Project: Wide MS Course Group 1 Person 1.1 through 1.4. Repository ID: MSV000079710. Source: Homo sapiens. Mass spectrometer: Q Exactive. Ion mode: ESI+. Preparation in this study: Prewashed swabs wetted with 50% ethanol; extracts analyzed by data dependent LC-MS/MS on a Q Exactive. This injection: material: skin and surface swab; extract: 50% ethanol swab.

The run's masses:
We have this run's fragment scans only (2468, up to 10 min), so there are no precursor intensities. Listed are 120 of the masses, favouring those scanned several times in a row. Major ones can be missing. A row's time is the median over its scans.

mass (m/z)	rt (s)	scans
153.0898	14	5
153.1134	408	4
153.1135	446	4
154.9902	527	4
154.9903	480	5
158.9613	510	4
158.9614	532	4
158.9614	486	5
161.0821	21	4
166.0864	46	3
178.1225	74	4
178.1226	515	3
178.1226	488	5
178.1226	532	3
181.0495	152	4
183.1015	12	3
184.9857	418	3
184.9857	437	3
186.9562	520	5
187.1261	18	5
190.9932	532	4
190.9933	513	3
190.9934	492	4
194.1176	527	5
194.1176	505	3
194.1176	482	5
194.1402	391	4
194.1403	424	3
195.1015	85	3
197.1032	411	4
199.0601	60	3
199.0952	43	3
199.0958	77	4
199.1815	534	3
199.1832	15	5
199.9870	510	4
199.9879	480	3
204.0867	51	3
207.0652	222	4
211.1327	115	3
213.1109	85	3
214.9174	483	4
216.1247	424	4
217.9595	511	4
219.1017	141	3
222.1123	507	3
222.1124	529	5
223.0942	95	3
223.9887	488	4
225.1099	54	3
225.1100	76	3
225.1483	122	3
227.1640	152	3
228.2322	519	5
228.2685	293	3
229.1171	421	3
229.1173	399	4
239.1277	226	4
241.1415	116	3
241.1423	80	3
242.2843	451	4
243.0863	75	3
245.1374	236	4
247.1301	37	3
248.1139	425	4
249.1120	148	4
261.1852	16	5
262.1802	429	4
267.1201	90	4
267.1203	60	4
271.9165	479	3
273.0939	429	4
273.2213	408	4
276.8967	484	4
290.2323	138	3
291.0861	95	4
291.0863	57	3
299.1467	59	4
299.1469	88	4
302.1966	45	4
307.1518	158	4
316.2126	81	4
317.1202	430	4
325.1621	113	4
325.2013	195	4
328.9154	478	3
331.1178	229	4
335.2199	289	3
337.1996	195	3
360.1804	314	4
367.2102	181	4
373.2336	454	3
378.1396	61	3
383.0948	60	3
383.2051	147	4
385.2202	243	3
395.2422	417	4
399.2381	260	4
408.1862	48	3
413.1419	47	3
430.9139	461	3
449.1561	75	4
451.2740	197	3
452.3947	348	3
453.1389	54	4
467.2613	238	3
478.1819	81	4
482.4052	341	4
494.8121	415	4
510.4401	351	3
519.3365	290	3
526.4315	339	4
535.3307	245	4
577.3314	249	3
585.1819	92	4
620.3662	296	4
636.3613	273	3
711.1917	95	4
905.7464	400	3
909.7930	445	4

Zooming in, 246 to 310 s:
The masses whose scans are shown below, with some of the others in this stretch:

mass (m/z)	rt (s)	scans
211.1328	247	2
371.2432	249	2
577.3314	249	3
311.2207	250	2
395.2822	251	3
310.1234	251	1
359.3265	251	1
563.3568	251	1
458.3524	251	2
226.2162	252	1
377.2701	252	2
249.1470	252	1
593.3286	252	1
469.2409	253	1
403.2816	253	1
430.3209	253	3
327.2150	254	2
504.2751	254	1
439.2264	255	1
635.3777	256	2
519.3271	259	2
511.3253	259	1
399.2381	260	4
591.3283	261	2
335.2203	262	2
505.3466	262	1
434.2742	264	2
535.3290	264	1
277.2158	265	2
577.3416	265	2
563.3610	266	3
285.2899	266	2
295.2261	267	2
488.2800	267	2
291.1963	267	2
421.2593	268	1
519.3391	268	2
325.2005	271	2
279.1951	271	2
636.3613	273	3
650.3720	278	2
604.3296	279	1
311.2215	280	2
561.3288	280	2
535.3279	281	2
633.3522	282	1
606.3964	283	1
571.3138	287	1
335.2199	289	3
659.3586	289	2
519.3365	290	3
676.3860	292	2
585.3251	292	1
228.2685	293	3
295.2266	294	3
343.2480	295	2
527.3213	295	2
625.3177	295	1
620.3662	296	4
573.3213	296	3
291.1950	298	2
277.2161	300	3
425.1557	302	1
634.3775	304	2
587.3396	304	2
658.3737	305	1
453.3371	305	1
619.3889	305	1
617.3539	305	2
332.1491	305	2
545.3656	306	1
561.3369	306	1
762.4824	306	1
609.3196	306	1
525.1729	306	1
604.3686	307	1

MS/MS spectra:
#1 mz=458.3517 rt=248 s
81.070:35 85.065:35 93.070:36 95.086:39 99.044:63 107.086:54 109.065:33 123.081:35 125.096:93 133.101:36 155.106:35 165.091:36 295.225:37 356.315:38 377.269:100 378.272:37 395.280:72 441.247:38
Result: By mass alone: 133.101 C10H13+, 109.065 C7H9O+, 107.086 C8H11+, 99.044 C5H7O2+, 95.086 C7H11+, 93.070 C7H9+, 85.065 C5H9O+, 81.070 C6H9+.

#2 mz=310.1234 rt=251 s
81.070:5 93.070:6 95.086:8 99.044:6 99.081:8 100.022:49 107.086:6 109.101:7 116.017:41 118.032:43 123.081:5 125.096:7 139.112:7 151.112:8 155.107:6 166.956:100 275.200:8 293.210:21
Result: By mass alone: 109.101 C8H13+, 107.086 C8H11+, 99.081 C6H11O+, 99.044 C5H7O2+, 95.086 C7H11+, 93.070 C7H9+, 81.070 C6H9+.

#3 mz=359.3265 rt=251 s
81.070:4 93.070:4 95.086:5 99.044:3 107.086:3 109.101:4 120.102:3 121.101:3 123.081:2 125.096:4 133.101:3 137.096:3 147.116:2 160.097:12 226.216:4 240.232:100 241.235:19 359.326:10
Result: [M]+ of C20H43N2O3; probably CCCCCCCCCCCC(=O)NCCC[N+](C)(C)CC(O)CO or a near isomer. Likely class: Fatty Acyls.
Peak formulas, by exact mass:
  m/z 81.070 C6H9+
  m/z 95.086 C7H11+
  m/z 109.101 C8H13+
  m/z 160.097 C7H14NO3+
  m/z 226.216 C14H28NO+
  m/z 240.232 C15H30NO+
  m/z 359.326 C20H43N2O3+ (precursor)

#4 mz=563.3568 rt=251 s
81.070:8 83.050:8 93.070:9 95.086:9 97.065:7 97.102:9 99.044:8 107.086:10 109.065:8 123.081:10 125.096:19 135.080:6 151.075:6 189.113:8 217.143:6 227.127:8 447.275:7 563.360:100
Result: Candidate ion formulas, none certain: C32H51O8+, score 0.73. If C32H51O8+: fragment formulas: 447.275 C26H39O6+, 227.127 C12H19O4+, 217.143 C11H21O4+, 189.113 C9H17O4+, 151.075 C9H11O2+, 109.065 C7H9O+, 107.086 C8H11+, 99.044 C5H7O2+, 97.102 C7H13+, 97.065 C6H9O+, 95.086 C7H11+, 93.070 C7H9+, 83.050 C5H7O+, 81.070 C6H9+.

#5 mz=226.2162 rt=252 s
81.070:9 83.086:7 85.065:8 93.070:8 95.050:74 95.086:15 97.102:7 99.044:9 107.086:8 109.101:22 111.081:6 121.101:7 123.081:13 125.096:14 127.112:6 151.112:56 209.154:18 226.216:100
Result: Tentative composition C14H28NO+. This spectrum alone may not be enough to confirm it.
Peak formulas, by exact mass:
  m/z 81.070 C6H9+
  m/z 83.086 C6H11+
  m/z 85.065 C5H9O+
  m/z 93.070 C7H9+
  m/z 95.050 C6H7O+
  m/z 95.086 C7H11+
  m/z 97.102 C7H13+
  m/z 107.086 C8H11+
  m/z 109.101 C8H13+
  m/z 111.081 C7H11O+
  m/z 121.101 C9H13+
  m/z 127.112 C8H15O+
  m/z 226.216 C14H28NO+ (precursor)

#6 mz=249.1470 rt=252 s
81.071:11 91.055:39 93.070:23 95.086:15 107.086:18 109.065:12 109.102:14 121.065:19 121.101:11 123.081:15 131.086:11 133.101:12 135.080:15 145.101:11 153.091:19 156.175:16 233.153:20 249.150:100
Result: By mass alone: 145.101 C11H13+, 133.101 C10H13+, 131.086 C10H11+, 121.101 C9H13+, 121.065 C8H9O+, 109.102 C8H13+, 109.065 C7H9O+, 107.086 C8H11+, 95.086 C7H11+, 93.070 C7H9+, 91.055 C7H7+, 81.071 C6H9+. Commonly read as 91.055 (benzyl or tropylium), though other structures fit. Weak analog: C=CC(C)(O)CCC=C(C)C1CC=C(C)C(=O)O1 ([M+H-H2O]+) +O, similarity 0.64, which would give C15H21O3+.

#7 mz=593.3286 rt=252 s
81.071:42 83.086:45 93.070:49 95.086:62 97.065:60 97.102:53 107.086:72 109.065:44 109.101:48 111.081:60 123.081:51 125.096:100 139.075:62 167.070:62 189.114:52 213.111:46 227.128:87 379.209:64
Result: By mass alone: 111.081 C7H11O+, 109.101 C8H13+, 109.065 C7H9O+, 107.086 C8H11+, 97.102 C7H13+, 97.065 C6H9O+, 95.086 C7H11+, 93.070 C7H9+, 83.086 C6H11+, 81.071 C6H9+. Candidate ion formulas, none certain: C27H49N2O12+, score 0.14.

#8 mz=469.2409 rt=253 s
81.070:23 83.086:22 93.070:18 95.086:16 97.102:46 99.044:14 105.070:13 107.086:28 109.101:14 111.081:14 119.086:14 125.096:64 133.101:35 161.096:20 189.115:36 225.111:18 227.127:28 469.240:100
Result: Tentative composition C22H38NaO9+.
Peak formulas, by exact mass:
  m/z 81.070 C6H9+
  m/z 83.086 C6H11+
  m/z 93.070 C7H9+
  m/z 95.086 C7H11+
  m/z 97.102 C7H13+
  m/z 99.044 C5H7O2+
  m/z 105.070 C8H9+
  m/z 107.086 C8H11+
  m/z 109.101 C8H13+
  m/z 111.081 C7H11O+
  m/z 119.086 C9H11+
  m/z 133.101 C10H13+
  m/z 161.096 C11H13O+
  m/z 225.111 C10H18NaO4+
  m/z 227.127 C12H19O4+
  m/z 469.240 C22H38NaO9+ (precursor)

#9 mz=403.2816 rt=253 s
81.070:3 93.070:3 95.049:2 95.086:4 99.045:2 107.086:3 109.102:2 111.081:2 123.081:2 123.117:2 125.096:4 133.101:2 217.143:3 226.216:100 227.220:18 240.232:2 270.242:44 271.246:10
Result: Tentative composition C20H39N2O6+.
Peak formulas, by exact mass:
  m/z 226.216 C14H28NO+
  m/z 270.242 C16H32NO2+
Chance of each structure for C20H38N2O6 [M+H]+:
  CCCCCCCCCCCC(=O)N(CCO)CCN(CC(=O)O)CC(=O)O: 0.28
  CCCCCCCCCCCC(=O)NCCN(CCOCC(=O)O)CC(=O)O: 0.10
  something else: 0.62

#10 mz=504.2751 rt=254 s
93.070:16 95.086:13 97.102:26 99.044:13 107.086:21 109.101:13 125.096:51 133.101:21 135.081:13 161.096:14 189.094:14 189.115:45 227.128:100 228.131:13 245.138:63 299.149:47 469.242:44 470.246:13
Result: By mass alone: 133.101 C10H13+, 109.101 C8H13+, 107.086 C8H11+, 99.044 C5H7O2+, 97.102 C7H13+, 95.086 C7H11+, 93.070 C7H9+.

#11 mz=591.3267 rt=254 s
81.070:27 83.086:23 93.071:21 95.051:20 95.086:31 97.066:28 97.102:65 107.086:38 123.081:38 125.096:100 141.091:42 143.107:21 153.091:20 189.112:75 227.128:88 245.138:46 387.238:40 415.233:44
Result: By mass alone: 143.107 C8H15O2+, 107.086 C8H11+, 97.102 C7H13+, 95.086 C7H11+, 93.071 C7H9+, 83.086 C6H11+, 81.070 C6H9+. Candidate ion formulas, none certain: C31H47N2O9+, score 0.21.

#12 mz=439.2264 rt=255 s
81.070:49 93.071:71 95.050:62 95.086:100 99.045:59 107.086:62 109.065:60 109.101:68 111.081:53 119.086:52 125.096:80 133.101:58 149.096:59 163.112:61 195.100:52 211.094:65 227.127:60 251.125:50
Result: By mass alone: 133.101 C10H13+, 119.086 C9H11+, 111.081 C7H11O+, 109.101 C8H13+, 109.065 C7H9O+, 107.086 C8H11+, 99.045 C5H7O2+, 95.086 C7H11+, 95.050 C6H7O+, 81.070 C6H9+.

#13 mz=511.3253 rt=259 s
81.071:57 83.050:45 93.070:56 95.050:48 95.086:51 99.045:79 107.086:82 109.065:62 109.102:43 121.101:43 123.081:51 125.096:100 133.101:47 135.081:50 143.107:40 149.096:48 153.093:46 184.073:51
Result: By mass alone: 149.096 C10H13O+, 143.107 C8H15O2+, 133.101 C10H13+, 121.101 C9H13+, 109.102 C8H13+, 109.065 C7H9O+, 107.086 C8H11+, 99.045 C5H7O2+, 95.086 C7H11+, 95.050 C6H7O+, 93.070 C7H9+, 83.050 C5H7O+, 81.071 C6H9+.

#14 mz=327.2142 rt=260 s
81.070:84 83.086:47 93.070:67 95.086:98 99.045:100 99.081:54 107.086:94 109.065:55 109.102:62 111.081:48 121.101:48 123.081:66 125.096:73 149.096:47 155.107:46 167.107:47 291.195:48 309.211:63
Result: Ion C18H31O5+, likely [M+H]+ of C18H30O5; structure open.
Peak formulas, by exact mass:
  m/z 81.070 C6H9+
  m/z 83.086 C6H11+
  m/z 93.070 C7H9+
  m/z 95.086 C7H11+
  m/z 99.045 C5H7O2+
  m/z 99.081 C6H11O+
  m/z 107.086 C8H11+
  m/z 109.065 C7H9O+
  m/z 109.102 C8H13+
  m/z 111.081 C7H11O+
  m/z 121.101 C9H13+
  m/z 149.096 C10H13O+
  m/z 155.107 C9H15O2+
  m/z 167.107 C10H15O2+
  m/z 291.195 C18H27O3+

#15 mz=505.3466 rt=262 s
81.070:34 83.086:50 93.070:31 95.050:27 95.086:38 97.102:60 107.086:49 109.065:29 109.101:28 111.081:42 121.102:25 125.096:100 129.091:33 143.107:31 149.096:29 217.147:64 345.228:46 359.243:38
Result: By mass alone: 129.091 C7H13O2+, 121.102 C9H13+, 111.081 C7H11O+, 109.101 C8H13+, 109.065 C7H9O+, 107.086 C8H11+, 97.102 C7H13+, 95.086 C7H11+, 95.050 C6H7O+, 93.070 C7H9+, 83.086 C6H11+, 81.070 C6H9+. Candidate ion formulas, none certain: C25H49N2O8+, score 0.34.

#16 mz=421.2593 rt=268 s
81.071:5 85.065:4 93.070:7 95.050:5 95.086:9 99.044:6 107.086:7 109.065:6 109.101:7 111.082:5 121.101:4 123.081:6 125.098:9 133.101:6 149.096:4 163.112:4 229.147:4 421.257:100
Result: The ion is C24H37O6+. This scan alone may not settle the call.
Peak formulas, by exact mass:
  m/z 85.065 C5H9O+
  m/z 93.070 C7H9+
  m/z 95.050 C6H7O+
  m/z 95.086 C7H11+
  m/z 99.044 C5H7O2+
  m/z 107.086 C8H11+
  m/z 109.065 C7H9O+
  m/z 109.101 C8H13+
  m/z 121.101 C9H13+
  m/z 133.101 C10H13+
  m/z 149.096 C10H13O+
  m/z 163.112 C11H15O+
  m/z 421.257 C24H37O6+ (precursor)

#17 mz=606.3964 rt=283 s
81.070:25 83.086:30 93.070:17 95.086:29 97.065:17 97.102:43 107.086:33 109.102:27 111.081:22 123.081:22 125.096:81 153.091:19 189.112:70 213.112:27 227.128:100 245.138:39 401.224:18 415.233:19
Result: By mass alone: 111.081 C7H11O+, 109.102 C8H13+, 107.086 C8H11+, 97.102 C7H13+, 97.065 C6H9O+, 95.086 C7H11+, 93.070 C7H9+, 83.086 C6H11+, 81.070 C6H9+.

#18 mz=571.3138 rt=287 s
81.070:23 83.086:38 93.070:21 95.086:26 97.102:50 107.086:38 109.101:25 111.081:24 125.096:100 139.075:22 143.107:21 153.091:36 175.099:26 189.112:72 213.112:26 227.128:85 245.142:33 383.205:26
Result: Ion C29H47O11+, likely [M+H]+ of C29H46O11; structure open.
Peak formulas, by exact mass:
  m/z 81.070 C6H9+
  m/z 83.086 C6H11+
  m/z 93.070 C7H9+
  m/z 95.086 C7H11+
  m/z 97.102 C7H13+
  m/z 107.086 C8H11+
  m/z 109.101 C8H13+
  m/z 111.081 C7H11O+
  m/z 139.075 C8H11O2+
  m/z 143.107 C8H15O2+
  m/z 153.091 C9H13O2+
  m/z 189.112 C9H17O4+
  m/z 213.112 C11H17O4+
  m/z 227.128 C12H19O4+
  m/z 383.205 C20H31O7+

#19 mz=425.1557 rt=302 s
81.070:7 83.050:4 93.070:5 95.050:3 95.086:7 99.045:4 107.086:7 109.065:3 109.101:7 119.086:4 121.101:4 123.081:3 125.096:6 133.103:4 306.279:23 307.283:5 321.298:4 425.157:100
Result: Tentative composition C22H26NaO7+. This ion alone may not settle the call.
Peak formulas, by exact mass:
  m/z 81.070 C6H9+
  m/z 83.050 C5H7O+
  m/z 93.070 C7H9+
  m/z 95.050 C6H7O+
  m/z 95.086 C7H11+
  m/z 99.045 C5H7O2+
  m/z 107.086 C8H11+
  m/z 109.065 C7H9O+
  m/z 109.101 C8H13+
  m/z 119.086 C9H11+
  m/z 121.101 C9H13+
  m/z 425.157 C22H26NaO7+ (precursor)

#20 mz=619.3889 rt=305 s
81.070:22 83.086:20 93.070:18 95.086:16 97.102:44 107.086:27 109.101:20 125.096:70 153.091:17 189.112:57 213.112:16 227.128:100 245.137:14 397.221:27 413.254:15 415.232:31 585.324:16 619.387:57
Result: Tentative composition C31H56NO11+.

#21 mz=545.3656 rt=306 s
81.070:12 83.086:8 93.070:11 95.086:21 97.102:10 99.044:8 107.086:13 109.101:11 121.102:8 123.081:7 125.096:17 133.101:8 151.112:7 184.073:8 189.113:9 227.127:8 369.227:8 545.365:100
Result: By mass alone: 133.101 C10H13+, 121.102 C9H13+, 109.101 C8H13+, 107.086 C8H11+, 99.044 C5H7O2+, 97.102 C7H13+, 95.086 C7H11+, 93.070 C7H9+, 83.086 C6H11+, 81.070 C6H9+. Candidate ion formulas, none certain: C29H53O9+, score 0.12.

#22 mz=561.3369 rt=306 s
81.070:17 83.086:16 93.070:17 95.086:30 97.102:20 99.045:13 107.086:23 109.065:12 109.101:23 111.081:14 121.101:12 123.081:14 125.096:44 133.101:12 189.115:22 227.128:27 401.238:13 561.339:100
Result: By mass alone: 133.101 C10H13+, 121.101 C9H13+, 111.081 C7H11O+, 109.101 C8H13+, 109.065 C7H9O+, 107.086 C8H11+, 99.045 C5H7O2+, 97.102 C7H13+, 95.086 C7H11+, 93.070 C7H9+, 83.086 C6H11+, 81.070 C6H9+. Candidate ion formulas, none certain: C27H49N2O10+, score 0.15.

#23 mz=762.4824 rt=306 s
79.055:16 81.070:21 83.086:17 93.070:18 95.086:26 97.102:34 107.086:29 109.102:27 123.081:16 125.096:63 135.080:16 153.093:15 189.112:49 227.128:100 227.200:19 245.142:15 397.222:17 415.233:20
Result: By mass alone: 109.102 C8H13+, 107.086 C8H11+, 97.102 C7H13+, 95.086 C7H11+, 93.070 C7H9+, 83.086 C6H11+, 81.070 C6H9+, 79.055 C6H7+.

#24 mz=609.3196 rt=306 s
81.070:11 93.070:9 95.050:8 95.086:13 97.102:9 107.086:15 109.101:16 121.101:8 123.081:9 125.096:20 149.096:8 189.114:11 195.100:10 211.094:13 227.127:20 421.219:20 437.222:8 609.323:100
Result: By mass alone: 121.101 C9H13+, 109.101 C8H13+, 107.086 C8H11+, 97.102 C7H13+, 95.086 C7H11+, 95.050 C6H7O+, 93.070 C7H9+, 81.070 C6H9+.

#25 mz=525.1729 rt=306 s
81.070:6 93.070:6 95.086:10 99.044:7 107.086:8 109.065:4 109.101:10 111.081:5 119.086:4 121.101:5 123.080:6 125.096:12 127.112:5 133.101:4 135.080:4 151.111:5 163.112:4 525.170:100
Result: Ion C26H30NaO10+, likely [M+Na]+ of C26H30O10; structure open. This ion alone may not settle the call.
Peak formulas, by exact mass:
  m/z 81.070 C6H9+
  m/z 93.070 C7H9+
  m/z 95.086 C7H11+
  m/z 99.044 C5H7O2+
  m/z 107.086 C8H11+
  m/z 109.065 C7H9O+
  m/z 109.101 C8H13+
  m/z 111.081 C7H11O+
  m/z 119.086 C9H11+
  m/z 121.101 C9H13+
  m/z 127.112 C8H15O+
  m/z 133.101 C10H13+
  m/z 151.111 C10H15O+
  m/z 163.112 C11H15O+
  m/z 525.170 C26H30NaO10+ (precursor)

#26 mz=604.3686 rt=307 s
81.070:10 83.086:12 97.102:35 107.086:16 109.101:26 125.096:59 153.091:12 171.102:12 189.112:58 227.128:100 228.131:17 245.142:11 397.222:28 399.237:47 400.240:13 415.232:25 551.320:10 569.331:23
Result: Tentative composition C30H54NO11+.
Peak formulas, by exact mass:
  m/z 81.070 C6H9+
  m/z 83.086 C6H11+
  m/z 97.102 C7H13+
  m/z 107.086 C8H11+
  m/z 109.101 C8H13+
  m/z 153.091 C9H13O2+
  m/z 171.102 C9H15O3+
  m/z 189.112 C9H17O4+
  m/z 227.128 C12H19O4+
  m/z 245.142 C15H19NO2+•
  m/z 397.222 C21H33O7+
  m/z 399.237 C21H35O7+
  m/z 415.232 C21H35O8+
  m/z 551.320 C30H47O9+
  m/z 569.331 C30H49O10+

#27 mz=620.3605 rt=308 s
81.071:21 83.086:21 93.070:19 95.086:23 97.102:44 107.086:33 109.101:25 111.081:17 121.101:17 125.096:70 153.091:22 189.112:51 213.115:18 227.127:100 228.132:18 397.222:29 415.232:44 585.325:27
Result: Tentative composition C30H54NO12+.
Peak formulas, by exact mass:
  m/z 81.071 C6H9+
  m/z 83.086 C6H11+
  m/z 93.070 C7H9+
  m/z 95.086 C7H11+
  m/z 97.102 C7H13+
  m/z 107.086 C8H11+
  m/z 109.101 C8H13+
  m/z 111.081 C7H11O+
  m/z 121.101 C9H13+
  m/z 153.091 C9H13O2+
  m/z 189.112 C9H17O4+
  m/z 213.115 C14H15NO+•
  m/z 227.127 C12H19O4+
  m/z 397.222 C21H33O7+
  m/z 415.232 C21H35O8+
  m/z 585.325 C30H49O11+

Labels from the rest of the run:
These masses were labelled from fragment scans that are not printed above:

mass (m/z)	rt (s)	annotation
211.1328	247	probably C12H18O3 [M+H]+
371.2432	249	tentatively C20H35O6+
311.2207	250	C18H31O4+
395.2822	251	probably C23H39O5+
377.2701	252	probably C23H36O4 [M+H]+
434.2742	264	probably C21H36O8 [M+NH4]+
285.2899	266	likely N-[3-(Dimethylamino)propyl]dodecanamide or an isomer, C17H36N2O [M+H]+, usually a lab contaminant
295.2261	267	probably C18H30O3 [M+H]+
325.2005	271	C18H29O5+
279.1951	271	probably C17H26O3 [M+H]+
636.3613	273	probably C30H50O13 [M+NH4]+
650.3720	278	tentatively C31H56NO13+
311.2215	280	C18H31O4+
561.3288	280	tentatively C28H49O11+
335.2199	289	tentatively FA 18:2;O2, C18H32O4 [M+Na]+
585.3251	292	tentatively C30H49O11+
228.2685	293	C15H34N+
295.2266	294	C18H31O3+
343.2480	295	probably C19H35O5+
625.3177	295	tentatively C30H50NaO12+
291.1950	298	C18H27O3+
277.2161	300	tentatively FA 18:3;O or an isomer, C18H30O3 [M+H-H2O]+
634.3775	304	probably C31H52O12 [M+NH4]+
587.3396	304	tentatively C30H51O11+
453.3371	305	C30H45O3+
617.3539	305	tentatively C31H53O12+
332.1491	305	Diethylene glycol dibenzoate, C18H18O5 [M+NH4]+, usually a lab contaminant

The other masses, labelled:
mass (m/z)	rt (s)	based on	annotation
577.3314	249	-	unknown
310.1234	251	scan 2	unknown
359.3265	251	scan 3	likely CCCCCCCCCCCC(=O)NCCC[N+](C)(C)CC(O)CO or an isomer, C20H43N2O3 [M]+, usually a lab contaminant
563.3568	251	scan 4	unknown
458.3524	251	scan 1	unknown
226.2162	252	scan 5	tentatively C14H28NO+
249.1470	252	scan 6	unknown
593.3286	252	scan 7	unknown
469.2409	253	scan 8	tentatively C22H38NaO9+
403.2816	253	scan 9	tentatively C20H39N2O6+
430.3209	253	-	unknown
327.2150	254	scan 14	probably C18H30O5 [M+H]+
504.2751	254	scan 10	unknown
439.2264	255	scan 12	unknown
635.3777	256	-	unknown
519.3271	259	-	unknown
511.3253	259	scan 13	unknown
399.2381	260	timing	probably [M+H-H2O]+ of the molecule that gives 434.2742 (C21H36O8)
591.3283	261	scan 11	unknown
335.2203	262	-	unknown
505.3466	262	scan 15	unknown
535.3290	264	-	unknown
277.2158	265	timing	probably [M+H-H2O]+ of the molecule that gives 295.2261 (C18H30O3)
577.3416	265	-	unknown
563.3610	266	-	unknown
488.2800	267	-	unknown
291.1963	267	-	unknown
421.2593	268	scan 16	probably C24H37O6+
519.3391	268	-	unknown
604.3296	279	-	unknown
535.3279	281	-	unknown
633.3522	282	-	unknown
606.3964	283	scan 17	unknown
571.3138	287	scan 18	probably C29H46O11 [M+H]+
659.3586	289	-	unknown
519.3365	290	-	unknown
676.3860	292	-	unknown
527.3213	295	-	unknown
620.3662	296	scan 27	tentatively C30H54NO12+
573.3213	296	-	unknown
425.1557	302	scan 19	tentatively C22H26NaO7+
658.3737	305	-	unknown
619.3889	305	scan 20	perhaps an isotope peak of C31H56NO11+
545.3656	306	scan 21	unknown
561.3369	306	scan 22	unknown
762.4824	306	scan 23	unknown
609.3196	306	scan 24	unknown
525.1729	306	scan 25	probably C26H30O10 [M+Na]+
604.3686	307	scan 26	tentatively C30H54NO11+

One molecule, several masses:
- At 264 s, 2 masses probably come from one molecule, C21H36O8: 434.2742 [M+NH4]+ and 399.2381 [M+H-H2O]+.
- At 267 s, 2 masses probably come from one molecule, C18H30O3: 295.2261 [M+H]+ and 277.2158 [M+H-H2O]+.